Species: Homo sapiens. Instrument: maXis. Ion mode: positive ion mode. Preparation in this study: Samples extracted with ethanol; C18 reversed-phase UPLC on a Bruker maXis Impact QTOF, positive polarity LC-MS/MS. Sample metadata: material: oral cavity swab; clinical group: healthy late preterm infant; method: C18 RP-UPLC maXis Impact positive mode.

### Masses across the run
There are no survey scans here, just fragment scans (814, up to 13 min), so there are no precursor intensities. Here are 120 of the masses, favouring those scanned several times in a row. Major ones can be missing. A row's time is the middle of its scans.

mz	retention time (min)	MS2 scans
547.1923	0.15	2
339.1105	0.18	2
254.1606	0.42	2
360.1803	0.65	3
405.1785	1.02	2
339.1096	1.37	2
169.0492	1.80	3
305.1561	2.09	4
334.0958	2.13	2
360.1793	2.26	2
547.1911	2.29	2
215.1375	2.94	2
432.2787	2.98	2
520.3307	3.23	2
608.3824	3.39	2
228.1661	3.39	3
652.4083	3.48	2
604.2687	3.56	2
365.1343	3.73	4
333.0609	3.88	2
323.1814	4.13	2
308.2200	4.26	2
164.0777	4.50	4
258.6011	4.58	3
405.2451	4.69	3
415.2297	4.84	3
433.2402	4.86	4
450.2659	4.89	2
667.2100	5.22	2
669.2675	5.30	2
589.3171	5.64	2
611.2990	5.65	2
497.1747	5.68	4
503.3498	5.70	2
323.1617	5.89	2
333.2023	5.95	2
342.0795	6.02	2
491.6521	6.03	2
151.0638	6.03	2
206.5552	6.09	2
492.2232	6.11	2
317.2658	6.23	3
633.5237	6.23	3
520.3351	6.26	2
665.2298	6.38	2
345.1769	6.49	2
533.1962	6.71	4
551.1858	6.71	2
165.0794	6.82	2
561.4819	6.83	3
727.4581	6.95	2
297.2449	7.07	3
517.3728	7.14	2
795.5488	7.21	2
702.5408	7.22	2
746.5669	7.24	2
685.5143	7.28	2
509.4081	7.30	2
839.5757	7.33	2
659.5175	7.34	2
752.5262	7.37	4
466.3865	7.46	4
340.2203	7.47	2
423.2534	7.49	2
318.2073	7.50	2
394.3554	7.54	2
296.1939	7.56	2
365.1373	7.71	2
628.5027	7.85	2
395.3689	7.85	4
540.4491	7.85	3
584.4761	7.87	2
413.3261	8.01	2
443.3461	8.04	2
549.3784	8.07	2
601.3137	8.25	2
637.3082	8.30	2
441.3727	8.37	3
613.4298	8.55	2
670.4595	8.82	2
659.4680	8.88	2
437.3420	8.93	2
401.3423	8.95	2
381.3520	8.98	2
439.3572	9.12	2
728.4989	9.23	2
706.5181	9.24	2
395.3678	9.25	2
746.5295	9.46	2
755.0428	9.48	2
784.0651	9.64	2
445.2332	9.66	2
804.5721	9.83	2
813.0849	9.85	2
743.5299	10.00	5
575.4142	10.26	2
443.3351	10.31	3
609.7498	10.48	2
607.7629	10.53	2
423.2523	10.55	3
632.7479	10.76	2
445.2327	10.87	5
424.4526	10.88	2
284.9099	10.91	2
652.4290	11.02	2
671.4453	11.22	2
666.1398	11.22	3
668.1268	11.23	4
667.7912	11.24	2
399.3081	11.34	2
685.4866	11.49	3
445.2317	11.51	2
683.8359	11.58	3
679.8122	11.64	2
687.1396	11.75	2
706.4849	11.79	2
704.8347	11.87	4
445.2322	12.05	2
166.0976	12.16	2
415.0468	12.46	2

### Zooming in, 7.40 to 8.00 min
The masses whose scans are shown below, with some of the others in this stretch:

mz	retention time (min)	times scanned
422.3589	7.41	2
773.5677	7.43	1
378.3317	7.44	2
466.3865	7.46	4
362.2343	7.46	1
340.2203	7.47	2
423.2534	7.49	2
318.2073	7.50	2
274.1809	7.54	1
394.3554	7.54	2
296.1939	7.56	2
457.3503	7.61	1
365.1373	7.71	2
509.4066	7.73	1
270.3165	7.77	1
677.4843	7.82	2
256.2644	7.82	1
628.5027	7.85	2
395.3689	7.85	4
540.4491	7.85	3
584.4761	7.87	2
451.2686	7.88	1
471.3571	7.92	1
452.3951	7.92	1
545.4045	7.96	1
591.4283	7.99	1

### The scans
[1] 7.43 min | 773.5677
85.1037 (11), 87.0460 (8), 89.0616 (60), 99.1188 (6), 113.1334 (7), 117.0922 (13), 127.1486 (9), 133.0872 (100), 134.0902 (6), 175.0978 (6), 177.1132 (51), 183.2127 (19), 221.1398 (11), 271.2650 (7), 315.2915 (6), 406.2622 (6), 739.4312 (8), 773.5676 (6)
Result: Best ion formula, uncertain: C39H81O14+. Another ion of the same compound would help confirm this. (p = 0.77).
Assigned peaks:
- 113.1334 C8H17+
- 117.0922 C6H13O2+
- 127.1486 C9H19+
- 133.0872 C6H13O3+
- 175.0978 C8H15O4+
- 177.1132 C8H17O4+
- 221.1398 C10H21O5+
- 271.2650 C17H35O2+
- 315.2915 C19H39O3+
- 773.5676 precursor

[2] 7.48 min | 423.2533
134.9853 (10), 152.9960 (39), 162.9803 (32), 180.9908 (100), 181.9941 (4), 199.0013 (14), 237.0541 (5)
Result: Tentatively dibutyl 2-dibutoxyphosphorylbutanedioate, CCCCOC(=O)CC(C(=O)OCCCC)P(=O)(OCCCC)OCCCC (C20H39O7P, [M+H]+). A better scan would help confirm this. (p = 0.56).
Structure candidates for C20H39O7P [M+H]+, most likely first:
- dibutyl 2-dibutoxyphosphorylbutanedioate, CCCCOC(=O)CC(C(=O)OCCCC)P(=O)(OCCCC)OCCCC: 0.56
- not listed: 0.44
Assigned peaks:
- 134.9853 C3H4O4P+
- 152.9960 C3H6O5P+
- 162.9803 C4H4O5P+
- 180.9908 C4H6O6P+
- 237.0541 C8H14O6P+

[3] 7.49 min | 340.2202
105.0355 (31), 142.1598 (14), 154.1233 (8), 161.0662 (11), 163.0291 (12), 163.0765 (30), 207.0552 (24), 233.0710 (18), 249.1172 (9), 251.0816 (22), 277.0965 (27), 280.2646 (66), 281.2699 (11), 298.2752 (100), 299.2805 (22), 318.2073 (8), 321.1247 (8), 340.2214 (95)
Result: Low-mass fragments fit 142.1598 C9H20N+.

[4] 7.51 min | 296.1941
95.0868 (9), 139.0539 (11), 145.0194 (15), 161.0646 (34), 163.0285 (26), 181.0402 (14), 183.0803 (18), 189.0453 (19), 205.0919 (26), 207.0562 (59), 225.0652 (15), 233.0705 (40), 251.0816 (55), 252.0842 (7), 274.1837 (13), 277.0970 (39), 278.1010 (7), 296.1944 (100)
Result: Low-mass fragments fit 95.0868 C7H11+.

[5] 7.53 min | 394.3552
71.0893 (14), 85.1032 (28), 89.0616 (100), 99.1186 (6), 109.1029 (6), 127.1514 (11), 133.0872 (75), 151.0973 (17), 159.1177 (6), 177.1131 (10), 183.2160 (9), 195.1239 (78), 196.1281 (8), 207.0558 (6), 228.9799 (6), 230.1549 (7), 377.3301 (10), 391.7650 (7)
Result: The ion is C21H48NO5+. (p = 0.97). Likely class: Organooxygen compounds. A better scan would help confirm this.
Assigned peaks:
- 151.0973 C6H15O4+
- 159.1177 C12H15+
- 195.1239 C8H19O5+

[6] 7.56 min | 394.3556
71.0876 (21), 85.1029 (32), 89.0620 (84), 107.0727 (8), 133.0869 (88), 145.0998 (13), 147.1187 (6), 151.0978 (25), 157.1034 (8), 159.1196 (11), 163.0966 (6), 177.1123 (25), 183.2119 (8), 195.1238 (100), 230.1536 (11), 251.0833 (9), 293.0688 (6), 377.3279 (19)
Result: Tentatively 2-[2-[2-(2-tridecoxyethoxy)ethoxy]ethoxy]ethanol, CCCCCCCCCCCCCOCCOCCOCCOCCO or a related isomer (C21H44O5, [M+NH4]+). (p = 0.58). Likely class: Organooxygen compounds. A better scan would help confirm this.
Assigned peaks:
- 85.1029 C6H13+
- 145.0998 C11H13+
- 151.0978 C6H15O4+
- 163.0966 C7H15O4+
- 183.2119 C13H27+
- 195.1238 C8H19O5+
- 377.3279 C21H45O5+ (NH3 lost)

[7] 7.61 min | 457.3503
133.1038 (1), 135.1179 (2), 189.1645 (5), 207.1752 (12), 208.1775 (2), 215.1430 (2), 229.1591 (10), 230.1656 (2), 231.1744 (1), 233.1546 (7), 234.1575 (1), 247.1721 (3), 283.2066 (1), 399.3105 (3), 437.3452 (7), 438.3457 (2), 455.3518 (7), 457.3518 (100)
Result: Best ion formula, uncertain: C24H50NaO6+. Another ion of the same compound would help confirm this.

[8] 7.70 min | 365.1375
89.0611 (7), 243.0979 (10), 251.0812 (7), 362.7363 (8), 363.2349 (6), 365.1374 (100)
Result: C20H22NaO5+; most likely C20H22O5 as [M+Na]+. No structure assigned. (p = 0.83). Likely class: Benzene and substituted derivatives. A better scan would help confirm this.
Structure candidates for C20H22O5 [M+Na]+, most likely first:
- Di(propylene glycol) dibenzoate, CC(COCC(C)OC(=O)c1ccccc1)OC(=O)c1ccccc1: 0.23
- 2-(2-benzoyloxypropoxy)propyl benzoate, CC(COC(=O)c1ccccc1)OCC(C)OC(=O)c1ccccc1: 0.16
- 3-(3-benzoyloxypropoxy)propyl benzoate, O=C(OCCCOCCCOC(=O)c1ccccc1)c1ccccc1: 0.12
- 2-(1-benzoyloxypropan-2-yloxy)propyl benzoate, CC(COC(=O)c1ccccc1)OC(C)COC(=O)c1ccccc1: 0.05
- not listed: 0.44
Assigned peaks:
- 243.0979 C13H16NaO3+
- 365.1374 precursor

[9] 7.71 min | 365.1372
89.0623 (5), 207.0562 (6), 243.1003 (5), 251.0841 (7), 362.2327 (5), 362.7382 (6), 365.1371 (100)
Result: Best ion formula, uncertain: C20H22NaO5+. A better scan would help confirm this.

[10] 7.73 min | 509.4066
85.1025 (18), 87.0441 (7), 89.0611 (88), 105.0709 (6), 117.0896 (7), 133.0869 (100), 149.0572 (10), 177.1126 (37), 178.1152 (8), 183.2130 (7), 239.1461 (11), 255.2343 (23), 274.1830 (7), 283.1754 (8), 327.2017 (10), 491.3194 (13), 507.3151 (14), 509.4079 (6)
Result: C27H57O8+; most likely C27H56O8 as [M+H]+. No structure assigned. (p = 0.88). Likely class: Organooxygen compounds. A better scan would help confirm this.
Structure candidates for C27H56O8 [M+H]+, most likely first:
- CCCCCCCCCCCCCOCCOCCOCCOCCOCCOCCOCCO: 0.10
- CC(C)CCCCCCCCCCOCCOCCOCCOCCOCCOCCOCCO: 0.08
- not listed: 0.82
Assigned peaks:
- 85.1025 C6H13+
- 87.0441 C4H7O2+
- 105.0709 C8H9+
- 117.0896 C6H13O2+
- 239.1461 C10H23O6+
- 255.2343 C16H31O2+
- 283.1754 C12H27O7+
- 327.2017 C14H31O8+
- 509.4079 precursor

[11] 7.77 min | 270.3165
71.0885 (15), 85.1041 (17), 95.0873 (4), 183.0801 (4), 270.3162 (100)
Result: The ion is C18H40N+.

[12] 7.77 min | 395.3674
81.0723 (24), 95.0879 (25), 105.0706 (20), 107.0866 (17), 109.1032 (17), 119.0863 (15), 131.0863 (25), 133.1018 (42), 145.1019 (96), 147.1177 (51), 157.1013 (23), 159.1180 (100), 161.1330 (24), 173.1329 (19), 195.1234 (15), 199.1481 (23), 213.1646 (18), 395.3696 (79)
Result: C29H47+; most likely C29H50O2 as [M+H-2H2O]+. No structure assigned. (p = 0.90). Likely class: Steroids and steroid derivatives.
Assigned peaks:
- 105.0706 C8H9+
- 107.0866 C8H11+
- 119.0863 C9H11+
- 131.0863 C10H11+
- 133.1018 C10H13+
- 145.1019 C11H13+
- 147.1177 C11H15+
- 157.1013 C12H13+
- 159.1180 C12H15+
- 161.1330 C12H17+
- 173.1329 C13H17+
- 199.1481 C15H19+
- 213.1646 C16H21+
- 395.3696 precursor

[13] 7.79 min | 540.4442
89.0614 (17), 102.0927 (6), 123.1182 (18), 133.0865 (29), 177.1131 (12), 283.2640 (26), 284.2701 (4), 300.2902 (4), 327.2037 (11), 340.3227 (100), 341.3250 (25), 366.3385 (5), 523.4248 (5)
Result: Best ion formula, uncertain: C28H62NO8+. A better scan would help confirm this.

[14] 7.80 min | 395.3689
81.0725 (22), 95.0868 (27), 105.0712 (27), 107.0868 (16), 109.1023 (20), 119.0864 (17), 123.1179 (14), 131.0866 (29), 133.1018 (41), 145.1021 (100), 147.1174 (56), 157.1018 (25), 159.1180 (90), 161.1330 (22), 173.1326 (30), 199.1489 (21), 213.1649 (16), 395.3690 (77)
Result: Best ion formula, uncertain: C29H47+. (p = 0.88). Likely class: Steroids and steroid derivatives.
Structure candidates, most likely first:
- Ikshusterol, CCC(CCC(C)C1CCC2C3C(O)C=C4CC(O)CCC4(C)C3CCC12C)C(C)C as [M+H-2H2O]+: 0.19
- Stigmast-4-ene-3,6-diol, CCC(CCC(C)C1CCC2C3CC(O)C4=CC(O)CCC4(C)C3CCC12C)C(C)C as [M+H-2H2O]+: 0.04
- CCC(CCC(C)C1CCC2C3C=CC4=CC=CCC4(C)C3CCC12C)C(C)C as [M+H]+: 0.04
- not listed: 0.73
Assigned peaks:
- 95.0868 C7H11+
- 105.0712 C8H9+
- 107.0868 C8H11+
- 109.1023 C8H13+
- 119.0864 C9H11+
- 123.1179 C9H15+
- 131.0866 C10H11+
- 133.1018 C10H13+
- 145.1021 C11H13+
- 147.1174 C11H15+
- 157.1018 C12H13+
- 159.1180 C12H15+
- 161.1330 C12H17+
- 173.1326 C13H17+
- 199.1489 C15H19+
- 213.1649 C16H21+
- 395.3690 precursor

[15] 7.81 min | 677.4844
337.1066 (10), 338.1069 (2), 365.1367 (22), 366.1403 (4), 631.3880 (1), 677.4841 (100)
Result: Best ion formula, uncertain: C34H70NaO11+. Another ion of the same compound would help confirm this.

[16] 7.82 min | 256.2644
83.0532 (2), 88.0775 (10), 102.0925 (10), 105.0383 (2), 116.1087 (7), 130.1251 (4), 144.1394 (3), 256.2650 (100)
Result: The ion is C16H34NO+. A better scan would help confirm this. (p = 0.98).
Assigned peaks:
- 102.0925 C5H12NO+
- 116.1087 C6H14NO+
- 144.1394 C8H18NO+
- 256.2650 precursor

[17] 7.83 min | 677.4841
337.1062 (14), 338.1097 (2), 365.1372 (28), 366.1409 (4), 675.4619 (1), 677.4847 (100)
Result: Best ion formula, uncertain: C34H70NaO11+. Another ion of the same compound would help confirm this.

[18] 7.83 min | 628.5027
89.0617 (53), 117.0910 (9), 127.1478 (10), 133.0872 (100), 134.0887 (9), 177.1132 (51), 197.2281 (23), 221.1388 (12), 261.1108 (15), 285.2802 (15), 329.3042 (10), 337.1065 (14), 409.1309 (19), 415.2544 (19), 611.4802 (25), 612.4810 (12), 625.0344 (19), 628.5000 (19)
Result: Best ion formula, uncertain: C32H70NO10+. A better scan would help confirm this. (p = 0.65).
Structure candidates for C32H66O10 [M+NH4]+, most likely first:
- CCCCCCCCCCCCCCOCCOCCOCCOCCOCCOCCOCCOCCOCCO: 0.30
- CCCCCCCCOCCOCCOCCOCCOCCOCCOCCOCCOCCOCCCCCC: 0.04
- CCCCCCCOCCOCCOCCOCCOCCOCCOCCOCCOCCOCCCCCCC: 0.03
- not listed: 0.63
Assigned peaks:
- 117.0910 C6H13O2+
- 127.1478 C9H19+
- 133.0872 C6H13O3+
- 177.1132 C8H17O4+
- 197.2281 C14H29+
- 221.1388 C10H21O5+
- 285.2802 C18H37O2+
- 329.3042 C20H41O3+
- 415.2544 C18H39O10+
- 628.5000 precursor

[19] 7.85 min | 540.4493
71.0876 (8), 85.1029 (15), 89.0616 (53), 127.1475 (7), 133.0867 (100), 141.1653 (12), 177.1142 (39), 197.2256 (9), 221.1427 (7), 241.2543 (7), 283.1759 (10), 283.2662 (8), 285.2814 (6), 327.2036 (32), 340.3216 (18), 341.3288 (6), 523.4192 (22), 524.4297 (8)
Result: Best ion formula, uncertain: C28H62NO8+. A better scan would help confirm this. (p = 0.69).
Assigned peaks:
- 85.1029 C6H13+
- 127.1475 C9H19+
- 141.1653 C10H21+
- 197.2256 C14H29+
- 241.2543 C16H33O+
- 283.1759 C12H27O7+
- 285.2814 C18H37O2+
- 327.2036 C14H31O8+
- 523.4192 C28H59O8+ (NH3 lost)

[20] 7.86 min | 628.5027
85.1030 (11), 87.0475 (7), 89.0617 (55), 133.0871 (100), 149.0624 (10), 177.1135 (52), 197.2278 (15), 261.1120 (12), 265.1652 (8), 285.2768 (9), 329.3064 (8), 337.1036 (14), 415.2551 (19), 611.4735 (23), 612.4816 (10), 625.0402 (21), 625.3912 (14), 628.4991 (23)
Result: Best ion formula, uncertain: C32H70NO10+. A better scan would help confirm this. (p = 0.73).
Structure candidates for C32H66O10 [M+NH4]+, most likely first:
- CCCCCCCCCCCCCCOCCOCCOCCOCCOCCOCCOCCOCCOCCO: 0.30
- CCCCCCCCOCCOCCOCCOCCOCCOCCOCCOCCOCCOCCCCCC: 0.04
- CCCCCCCOCCOCCOCCOCCOCCOCCOCCOCCOCCOCCCCCCC: 0.03
- not listed: 0.63
Assigned peaks:
- 133.0871 C6H13O3+
- 177.1135 C8H17O4+
- 197.2278 C14H29+
- 265.1652 C12H25O6+
- 285.2768 C18H37O2+
- 329.3064 C20H41O3+
- 415.2551 C18H39O10+
- 611.4735 C32H67O10+ (NH3 lost)
- 628.4991 precursor

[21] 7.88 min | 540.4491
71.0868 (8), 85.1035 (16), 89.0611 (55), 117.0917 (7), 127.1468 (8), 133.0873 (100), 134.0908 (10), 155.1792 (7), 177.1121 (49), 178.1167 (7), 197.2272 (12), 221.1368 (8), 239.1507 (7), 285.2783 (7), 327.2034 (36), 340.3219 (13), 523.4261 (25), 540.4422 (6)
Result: Tentatively CCCCCCCCCCCCCCOCCOCCOCCOCCOCCOCCOCCO or a related isomer (C28H58O8, [M+NH4]+). A better scan would help confirm this. (p = 0.52).
Assigned peaks:
- 71.0868 C5H11+
- 117.0917 C6H13O2+
- 127.1468 C9H19+
- 155.1792 C11H23+
- 197.2272 C14H29+
- 285.2783 C18H37O2+
- 327.2034 C14H31O8+
- 540.4422 precursor

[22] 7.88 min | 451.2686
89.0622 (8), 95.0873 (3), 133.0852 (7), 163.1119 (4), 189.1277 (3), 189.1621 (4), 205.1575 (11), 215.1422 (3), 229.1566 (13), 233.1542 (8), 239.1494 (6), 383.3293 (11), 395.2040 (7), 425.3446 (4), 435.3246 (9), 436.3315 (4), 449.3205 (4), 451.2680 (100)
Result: C23H40NaO7+; most likely C23H40O7 as [M+Na]+. No structure assigned. Another ion of the same compound would help confirm this. (p = 0.82).
Assigned peaks:
- 133.0852 C6H13O3+
- 163.1119 C11H15O+
- 189.1277 C13H17O+
- 233.1542 C15H21O2+
- 239.1494 C10H23O6+
- 395.2040 C19H32NaO7+ (C4H8 lost)
- 451.2680 precursor

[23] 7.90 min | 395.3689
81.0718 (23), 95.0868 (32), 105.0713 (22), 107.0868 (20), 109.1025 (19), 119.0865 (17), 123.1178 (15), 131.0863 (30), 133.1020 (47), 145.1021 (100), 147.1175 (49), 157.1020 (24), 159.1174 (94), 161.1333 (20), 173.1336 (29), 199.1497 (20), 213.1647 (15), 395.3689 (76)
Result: Best ion formula, uncertain: C29H47+. (p = 0.88). Likely class: Steroids and steroid derivatives.
Structure candidates, most likely first:
- Ikshusterol, CCC(CCC(C)C1CCC2C3C(O)C=C4CC(O)CCC4(C)C3CCC12C)C(C)C as [M+H-2H2O]+: 0.19
- Stigmast-4-ene-3,6-diol, CCC(CCC(C)C1CCC2C3CC(O)C4=CC(O)CCC4(C)C3CCC12C)C(C)C as [M+H-2H2O]+: 0.04
- CCC(CCC(C)C1CCC2C3C=CC4=CC=CCC4(C)C3CCC12C)C(C)C as [M+H]+: 0.04
- not listed: 0.73
Assigned peaks:
- 95.0868 C7H11+
- 105.0713 C8H9+
- 107.0868 C8H11+
- 109.1025 C8H13+
- 119.0865 C9H11+
- 123.1178 C9H15+
- 131.0863 C10H11+
- 133.1020 C10H13+
- 145.1021 C11H13+
- 147.1175 C11H15+
- 157.1020 C12H13+
- 159.1174 C12H15+
- 161.1333 C12H17+
- 173.1336 C13H17+
- 199.1497 C15H19+
- 213.1647 C16H21+
- 395.3689 precursor

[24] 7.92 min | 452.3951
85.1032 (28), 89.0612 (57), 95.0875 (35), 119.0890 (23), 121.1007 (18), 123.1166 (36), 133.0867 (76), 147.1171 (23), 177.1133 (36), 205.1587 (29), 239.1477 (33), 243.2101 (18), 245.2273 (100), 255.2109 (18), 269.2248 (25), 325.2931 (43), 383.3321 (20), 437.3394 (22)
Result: Likely CCCCCCCCCCCCCCOCCOCCOCCOCCOCCO or a close isomer (C24H50O6, [M+NH4]+). (p = 0.70). Likely class: Organooxygen compounds. A better scan would help confirm this.
Assigned peaks:
- 121.1007 C9H13+
- 123.1166 C9H15+
- 147.1171 C11H15+
- 205.1587 C14H21O+
- 239.1477 C10H23O6+
- 243.2101 C18H27+
- 245.2273 C18H29+

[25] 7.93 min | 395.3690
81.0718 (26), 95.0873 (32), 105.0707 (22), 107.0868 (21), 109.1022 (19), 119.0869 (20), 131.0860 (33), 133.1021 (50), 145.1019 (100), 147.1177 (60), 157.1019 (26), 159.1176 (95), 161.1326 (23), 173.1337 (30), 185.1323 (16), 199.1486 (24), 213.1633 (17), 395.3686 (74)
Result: C29H47+; most likely C29H50O2 as [M+H-2H2O]+. No structure assigned. (p = 0.90). Likely class: Steroids and steroid derivatives.
Assigned peaks:
- 105.0707 C8H9+
- 107.0868 C8H11+
- 109.1022 C8H13+
- 119.0869 C9H11+
- 131.0860 C10H11+
- 133.1021 C10H13+
- 145.1019 C11H13+
- 147.1177 C11H15+
- 157.1019 C12H13+
- 159.1176 C12H15+
- 161.1326 C12H17+
- 173.1337 C13H17+
- 185.1323 C14H17+
- 199.1486 C15H19+
- 213.1633 C16H21+
- 395.3686 precursor

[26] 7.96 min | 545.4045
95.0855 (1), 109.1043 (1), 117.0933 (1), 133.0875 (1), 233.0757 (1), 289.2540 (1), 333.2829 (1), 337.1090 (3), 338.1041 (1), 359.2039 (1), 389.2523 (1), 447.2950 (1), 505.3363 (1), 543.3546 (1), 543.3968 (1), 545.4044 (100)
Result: Best ion formula, uncertain: C28H58NaO8+. Another ion of the same compound would help confirm this.

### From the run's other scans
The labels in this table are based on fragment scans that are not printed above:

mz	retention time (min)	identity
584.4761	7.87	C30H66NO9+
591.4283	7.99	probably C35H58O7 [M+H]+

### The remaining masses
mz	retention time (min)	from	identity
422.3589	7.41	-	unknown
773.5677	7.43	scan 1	tentatively C39H81O14+
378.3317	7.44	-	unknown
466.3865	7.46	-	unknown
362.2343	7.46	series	probably an ethoxylated polymer, in a series with steps of C2H4O
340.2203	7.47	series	probably an ethoxylated polymer, in a series with steps of C2H4O
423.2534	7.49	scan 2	tentatively dibutyl 2-dibutoxyphosphorylbutanedioate, C20H39O7P [M+H]+, usually a lab contaminant
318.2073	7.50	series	probably an ethoxylated polymer, in a series with steps of C2H4O
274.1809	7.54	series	probably an ethoxylated polymer, in a series with steps of C2H4O
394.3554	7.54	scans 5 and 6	tentatively 2-[2-[2-(2-tridecoxyethoxy)ethoxy]ethoxy]ethanol or an isomer, C21H44O5 [M+NH4]+, usually a lab contaminant
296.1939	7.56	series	probably an ethoxylated polymer, in a series with steps of C2H4O
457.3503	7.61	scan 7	tentatively C24H50NaO6+
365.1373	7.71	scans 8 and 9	probably C20H22O5 [M+Na]+
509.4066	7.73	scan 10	probably C27H56O8 [M+H]+
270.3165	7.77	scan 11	probably C18H40N+
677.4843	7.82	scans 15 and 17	tentatively C34H70NaO11+
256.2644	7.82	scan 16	probably C16H34NO+
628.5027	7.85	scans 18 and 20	tentatively C32H70NO10+
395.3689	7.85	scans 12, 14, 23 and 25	probably C29H50O2 [M+H-2H2O]+
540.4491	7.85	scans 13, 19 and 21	tentatively CCCCCCCCCCCCCCOCCOCCOCCOCCOCCOCCOCCO or an isomer, C28H58O8 [M+NH4]+, usually a lab contaminant
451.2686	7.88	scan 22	probably C23H40O7 [M+Na]+
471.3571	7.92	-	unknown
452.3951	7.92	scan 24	likely CCCCCCCCCCCCCCOCCOCCOCCOCCOCCO or an isomer, C24H50O6 [M+NH4]+, usually a lab contaminant
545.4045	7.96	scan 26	tentatively C28H58NaO8+